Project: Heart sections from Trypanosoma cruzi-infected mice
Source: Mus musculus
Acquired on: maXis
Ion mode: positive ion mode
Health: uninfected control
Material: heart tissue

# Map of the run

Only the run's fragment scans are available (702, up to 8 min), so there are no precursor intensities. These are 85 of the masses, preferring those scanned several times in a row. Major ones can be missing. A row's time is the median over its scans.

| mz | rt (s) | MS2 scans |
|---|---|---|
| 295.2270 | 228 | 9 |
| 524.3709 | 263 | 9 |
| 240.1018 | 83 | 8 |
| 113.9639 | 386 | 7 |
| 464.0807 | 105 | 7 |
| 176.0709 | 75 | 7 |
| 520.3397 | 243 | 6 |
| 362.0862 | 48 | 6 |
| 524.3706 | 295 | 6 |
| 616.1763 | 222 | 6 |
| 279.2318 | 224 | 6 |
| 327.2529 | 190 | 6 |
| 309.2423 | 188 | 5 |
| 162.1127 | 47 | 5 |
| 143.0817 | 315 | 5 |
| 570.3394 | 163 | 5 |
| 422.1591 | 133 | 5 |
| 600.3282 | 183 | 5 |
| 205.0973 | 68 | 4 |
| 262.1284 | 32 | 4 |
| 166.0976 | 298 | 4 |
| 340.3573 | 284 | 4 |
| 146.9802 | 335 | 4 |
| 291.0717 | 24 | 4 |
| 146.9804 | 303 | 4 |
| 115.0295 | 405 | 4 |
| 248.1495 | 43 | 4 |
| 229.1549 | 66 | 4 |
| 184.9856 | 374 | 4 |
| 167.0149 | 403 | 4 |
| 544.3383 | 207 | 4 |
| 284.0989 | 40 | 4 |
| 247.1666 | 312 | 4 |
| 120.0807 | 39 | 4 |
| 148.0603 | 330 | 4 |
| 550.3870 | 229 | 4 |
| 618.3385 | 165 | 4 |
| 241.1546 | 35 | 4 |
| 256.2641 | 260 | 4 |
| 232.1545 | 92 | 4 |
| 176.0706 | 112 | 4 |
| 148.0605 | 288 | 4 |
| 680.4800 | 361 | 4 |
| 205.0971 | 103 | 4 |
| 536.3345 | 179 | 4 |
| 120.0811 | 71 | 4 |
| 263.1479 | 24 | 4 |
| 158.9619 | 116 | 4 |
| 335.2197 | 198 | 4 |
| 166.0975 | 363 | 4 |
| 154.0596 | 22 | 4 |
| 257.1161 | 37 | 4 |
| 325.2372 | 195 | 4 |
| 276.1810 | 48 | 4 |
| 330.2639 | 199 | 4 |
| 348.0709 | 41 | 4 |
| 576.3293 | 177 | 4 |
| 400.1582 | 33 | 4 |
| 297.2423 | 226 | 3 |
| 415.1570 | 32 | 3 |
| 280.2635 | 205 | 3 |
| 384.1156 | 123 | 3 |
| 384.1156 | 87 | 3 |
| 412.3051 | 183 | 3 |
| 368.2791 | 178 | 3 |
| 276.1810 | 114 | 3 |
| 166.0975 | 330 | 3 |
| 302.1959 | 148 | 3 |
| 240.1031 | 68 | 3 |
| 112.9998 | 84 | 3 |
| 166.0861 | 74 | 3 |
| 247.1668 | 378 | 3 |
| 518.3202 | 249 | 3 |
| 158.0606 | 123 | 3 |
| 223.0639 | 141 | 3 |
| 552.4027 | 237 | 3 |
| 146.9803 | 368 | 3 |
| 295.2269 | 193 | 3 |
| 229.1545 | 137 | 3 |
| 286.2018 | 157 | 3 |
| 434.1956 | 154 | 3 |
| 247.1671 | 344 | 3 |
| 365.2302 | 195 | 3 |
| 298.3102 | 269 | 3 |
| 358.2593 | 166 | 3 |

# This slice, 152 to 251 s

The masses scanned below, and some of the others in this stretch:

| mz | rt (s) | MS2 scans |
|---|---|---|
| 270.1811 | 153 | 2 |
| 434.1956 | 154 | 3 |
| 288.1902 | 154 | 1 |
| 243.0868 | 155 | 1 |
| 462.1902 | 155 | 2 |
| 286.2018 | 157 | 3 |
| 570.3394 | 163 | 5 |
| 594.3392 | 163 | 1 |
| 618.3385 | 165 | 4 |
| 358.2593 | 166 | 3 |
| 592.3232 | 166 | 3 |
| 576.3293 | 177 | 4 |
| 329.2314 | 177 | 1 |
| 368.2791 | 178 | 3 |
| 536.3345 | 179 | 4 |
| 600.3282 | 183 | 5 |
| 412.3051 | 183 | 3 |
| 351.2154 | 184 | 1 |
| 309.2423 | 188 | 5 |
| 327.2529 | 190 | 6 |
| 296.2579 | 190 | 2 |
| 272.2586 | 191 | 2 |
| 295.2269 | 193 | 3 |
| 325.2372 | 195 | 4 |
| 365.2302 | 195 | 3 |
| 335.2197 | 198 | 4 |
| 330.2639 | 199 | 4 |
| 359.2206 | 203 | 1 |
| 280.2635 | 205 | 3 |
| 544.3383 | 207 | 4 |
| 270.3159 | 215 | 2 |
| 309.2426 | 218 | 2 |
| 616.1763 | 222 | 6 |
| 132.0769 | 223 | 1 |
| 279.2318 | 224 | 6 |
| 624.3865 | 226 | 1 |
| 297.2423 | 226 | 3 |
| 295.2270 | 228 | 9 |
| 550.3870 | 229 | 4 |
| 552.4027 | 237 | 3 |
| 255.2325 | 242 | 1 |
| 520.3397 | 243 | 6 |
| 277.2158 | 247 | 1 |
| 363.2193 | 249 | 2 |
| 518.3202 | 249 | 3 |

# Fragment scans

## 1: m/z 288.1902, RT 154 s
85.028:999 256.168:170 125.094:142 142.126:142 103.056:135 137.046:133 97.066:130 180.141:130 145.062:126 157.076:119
Tentative composition C13H26N3O4+. Another ion of the same compound would help confirm this.
Annotated peaks:
157.076: C10H9N2+
85.028: C4H5O2+

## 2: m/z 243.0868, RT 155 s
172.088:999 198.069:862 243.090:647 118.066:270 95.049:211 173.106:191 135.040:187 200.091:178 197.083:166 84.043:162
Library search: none. No confident formula.

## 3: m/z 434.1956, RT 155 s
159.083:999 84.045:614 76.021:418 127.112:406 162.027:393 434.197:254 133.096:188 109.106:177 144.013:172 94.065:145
Likely formula C18H31N3O7S ([M+H]+, ion C18H32N3O7S+). Class: Carboxylic acids and derivatives. This scan alone may not settle the call.
Annotated peaks:
434.197: C18H32N3O7S+ (precursor)
159.083: C8H15OS+
133.096: C5H13N2O2+
127.112: C8H15O+
94.065: C6H8N+
84.045: C4H6NO+
76.021: C2H6NS+
Ranked candidates for C18H31N3O7S [M+H]+:
CCCCCC(=O)CCSCC(NC(=O)CCC(N)C(=O)O)C(=O)NCC(=O)O (in silico), p=13%
CCCCCC(CC=O)SCC(NC(=O)CCC(N)C(=O)O)C(=O)NCC(=O)O, p=10%
something else, p=77%

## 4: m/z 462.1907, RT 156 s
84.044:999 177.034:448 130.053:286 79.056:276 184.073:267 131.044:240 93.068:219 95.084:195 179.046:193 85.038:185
Tentative composition C19H32N3O8S+. Class: Carboxylic acids and derivatives. This scan alone may not settle the call.
Annotated peaks:
179.046: C5H11N2O3S+
131.044: C4H7N2O3+
84.044: C4H6NO+

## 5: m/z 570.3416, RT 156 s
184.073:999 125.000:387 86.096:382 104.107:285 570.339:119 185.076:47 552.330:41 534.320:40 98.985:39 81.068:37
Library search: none. No confident formula. Small ions: 104.107 C5H14NO+, 86.096 C5H12N+. Often a marker: 104.107 (choline); isomers are possible.

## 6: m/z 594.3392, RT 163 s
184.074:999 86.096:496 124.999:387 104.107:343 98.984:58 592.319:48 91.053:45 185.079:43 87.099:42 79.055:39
Tentative composition C28H53NO10P+. This scan alone may not settle the call.
Annotated peaks:
124.999: C2H6O4P+
104.107: C5H14NO+
98.984: H4O4P+
91.053: C7H7+
86.096: C5H12N+

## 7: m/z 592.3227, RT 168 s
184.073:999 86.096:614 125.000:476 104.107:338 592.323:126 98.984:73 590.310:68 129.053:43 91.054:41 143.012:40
Tentatively 2-(prostaglandin H2)-glycero-3-phosphocholine, CCCCCC(O)C=CC1C2CC(OO2)C1CC=CCCCC(=O)OC(CO)COP(=O)([O-])OCC[N+](C)(C)C or a related isomer (C28H50NO10P, [M+H]+). Class: Fatty Acyls.
Annotated peaks:
592.323: C28H51NO10P+ (precursor)
184.073: C5H15NO4P+
129.053: C6H9O3+
125.000: C2H6O4P+
104.107: C5H14NO+
98.984: H4O4P+
91.054: C7H7+
86.096: C5H12N+
Ranked candidates for C28H50NO10P [M+H]+:
2-(prostaglandin H2)-glycero-3-phosphocholine, CCCCCC(O)C=CC1C2CC(OO2)C1CC=CCCCC(=O)OC(CO)COP(=O)([O-])OCC[N+](C)(C)C, p=16%
2-(prostaglandin E2)-glycero-3-phosphocholine, CCCCCC(O)C=CC1C(O)CC(=O)C1CC=CCCCC(=O)OC(CO)COP(=O)([O-])OCC[N+](C)(C)C, p=12%
something else, p=72%

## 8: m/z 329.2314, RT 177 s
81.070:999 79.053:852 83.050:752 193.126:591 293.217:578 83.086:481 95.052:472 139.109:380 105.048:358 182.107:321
Tentative composition C18H33O5+.

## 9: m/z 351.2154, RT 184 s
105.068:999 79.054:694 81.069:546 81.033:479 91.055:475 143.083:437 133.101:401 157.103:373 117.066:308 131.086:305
Likely formula C20H30O5 ([M+H]+, ion C20H31O5+).

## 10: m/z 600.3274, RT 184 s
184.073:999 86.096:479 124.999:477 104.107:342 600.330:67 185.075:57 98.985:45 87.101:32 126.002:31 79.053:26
Likely formula C30H50NO9P ([M+H]+, ion C30H51NO9P+). Class: Glycerophospholipids.
Annotated peaks:
600.330: C30H51NO9P+ (precursor)
184.073: C5H15NO4P+
124.999: C2H6O4P+
104.107: C5H14NO+
98.985: H4O4P+
86.096: C5H12N+

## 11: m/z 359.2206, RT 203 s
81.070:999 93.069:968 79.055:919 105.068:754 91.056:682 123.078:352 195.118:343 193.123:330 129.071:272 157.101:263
Composition C22H31O4+; not identified further. This scan alone may not settle the call.
Annotated peaks:
195.118: C15H15+
193.123: C12H17O2+
157.101: C12H13+
129.071: C10H9+
93.069: C7H9+
81.070: C6H9+
79.055: C6H7+

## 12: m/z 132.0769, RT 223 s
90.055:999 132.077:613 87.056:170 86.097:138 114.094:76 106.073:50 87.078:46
[M+H]+ of C4H9N3O2, probably Creatine, CN(CC(=O)O)C(=N)N. Class: Carboxylic acids and derivatives. This scan alone may not settle the call.
Annotated peaks:
132.077: C4H10N3O2+ (precursor)
90.055: C3H8NO2+ (loss of CH2N2)
87.056: C3H7N2O+ (loss of CH3NO)
Ranked candidates for C4H9N3O2 [M+H]+:
Creatine, CN(CC(=O)O)C(=N)N, p=89%
something else, p=11%

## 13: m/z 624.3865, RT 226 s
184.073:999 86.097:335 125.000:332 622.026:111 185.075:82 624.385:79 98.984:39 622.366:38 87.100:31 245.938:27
A weak lead: PC 22:1;O2, C30H58NO10P, [M+H]+.
Annotated peaks:
624.385: C30H59NO10P+ (precursor)
184.073: C5H15NO4P+
125.000: C2H6O4P+
86.097: C5H12N+

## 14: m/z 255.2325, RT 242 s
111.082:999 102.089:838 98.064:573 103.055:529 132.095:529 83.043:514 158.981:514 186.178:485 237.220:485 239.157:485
Tentative composition C16H31O2+. Some main peaks are unassigned, so the spectrum may be mixed.

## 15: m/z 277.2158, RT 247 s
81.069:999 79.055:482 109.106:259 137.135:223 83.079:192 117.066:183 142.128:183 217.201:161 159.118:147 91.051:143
Tentative composition C18H29O2+. Some main peaks are unassigned, so the spectrum may be mixed.

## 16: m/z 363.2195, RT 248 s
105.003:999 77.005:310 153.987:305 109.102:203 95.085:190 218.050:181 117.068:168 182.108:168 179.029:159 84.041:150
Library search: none. No confident formula. Small ions: 109.102 C8H13+.

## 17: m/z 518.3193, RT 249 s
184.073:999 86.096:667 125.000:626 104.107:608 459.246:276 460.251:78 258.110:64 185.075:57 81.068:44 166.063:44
Likely formula C26H48NO7P ([M+H]+, ion C26H49NO7P+). Class: Glycerophospholipids.
Annotated peaks:
459.246: C23H40O7P+ (loss of C3H9N)
184.073: C5H15NO4P+
166.063: C5H13NO3P+
125.000: C2H6O4P+
104.107: C5H14NO+
86.096: C5H12N+
81.068: C6H9+

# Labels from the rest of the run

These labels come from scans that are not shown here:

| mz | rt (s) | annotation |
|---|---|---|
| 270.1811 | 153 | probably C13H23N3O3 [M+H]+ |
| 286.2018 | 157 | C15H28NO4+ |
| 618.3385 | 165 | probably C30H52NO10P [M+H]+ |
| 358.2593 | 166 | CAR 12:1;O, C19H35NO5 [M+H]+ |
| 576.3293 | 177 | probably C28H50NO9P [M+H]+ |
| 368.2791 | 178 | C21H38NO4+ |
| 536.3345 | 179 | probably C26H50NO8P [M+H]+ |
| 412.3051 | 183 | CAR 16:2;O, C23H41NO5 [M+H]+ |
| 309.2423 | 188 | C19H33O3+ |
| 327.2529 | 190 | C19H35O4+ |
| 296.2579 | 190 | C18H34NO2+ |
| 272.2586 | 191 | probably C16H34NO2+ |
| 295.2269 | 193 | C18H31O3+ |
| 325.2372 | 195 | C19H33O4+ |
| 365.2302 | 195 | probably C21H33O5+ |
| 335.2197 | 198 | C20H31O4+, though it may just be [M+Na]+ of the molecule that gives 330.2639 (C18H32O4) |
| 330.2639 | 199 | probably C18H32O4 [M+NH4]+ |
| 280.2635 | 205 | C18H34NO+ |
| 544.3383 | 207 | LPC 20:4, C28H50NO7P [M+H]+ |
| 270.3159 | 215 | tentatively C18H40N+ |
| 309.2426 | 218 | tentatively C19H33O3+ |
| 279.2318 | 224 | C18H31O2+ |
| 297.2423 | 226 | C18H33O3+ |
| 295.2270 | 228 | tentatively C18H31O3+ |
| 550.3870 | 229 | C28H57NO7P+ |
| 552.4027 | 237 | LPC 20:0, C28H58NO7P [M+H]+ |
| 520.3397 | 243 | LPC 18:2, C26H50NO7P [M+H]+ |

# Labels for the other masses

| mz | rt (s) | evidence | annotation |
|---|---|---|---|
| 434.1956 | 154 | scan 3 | probably C18H31N3O7S [M+H]+ |
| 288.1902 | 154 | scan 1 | tentatively C13H26N3O4+ |
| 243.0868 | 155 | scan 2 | unknown |
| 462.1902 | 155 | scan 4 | tentatively C19H32N3O8S+ |
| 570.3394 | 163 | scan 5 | unknown |
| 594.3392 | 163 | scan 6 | tentatively C28H53NO10P+ |
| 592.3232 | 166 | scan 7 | tentatively 2-(prostaglandin H2)-glycero-3-phosphocholine or an isomer, C28H50NO10P [M+H]+ |
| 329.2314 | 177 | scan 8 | tentatively C18H33O5+ |
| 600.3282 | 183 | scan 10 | probably C30H50NO9P [M+H]+ |
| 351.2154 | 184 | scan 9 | probably C20H30O5 [M+H]+ |
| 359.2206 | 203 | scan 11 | probably C22H31O4+ |
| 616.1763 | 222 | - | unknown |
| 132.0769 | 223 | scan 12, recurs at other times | likely Creatine, C4H9N3O2 [M+H]+ (perhaps background, or a peak's tail) |
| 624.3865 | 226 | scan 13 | tentatively PC 22:1;O2, C30H58NO10P [M+H]+ |
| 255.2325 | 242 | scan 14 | tentatively C16H31O2+ (the spectrum may be mixed) |
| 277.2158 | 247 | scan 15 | tentatively C18H29O2+ (the spectrum may be mixed) |
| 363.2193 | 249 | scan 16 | unknown |
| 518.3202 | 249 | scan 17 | probably C26H48NO7P [M+H]+ |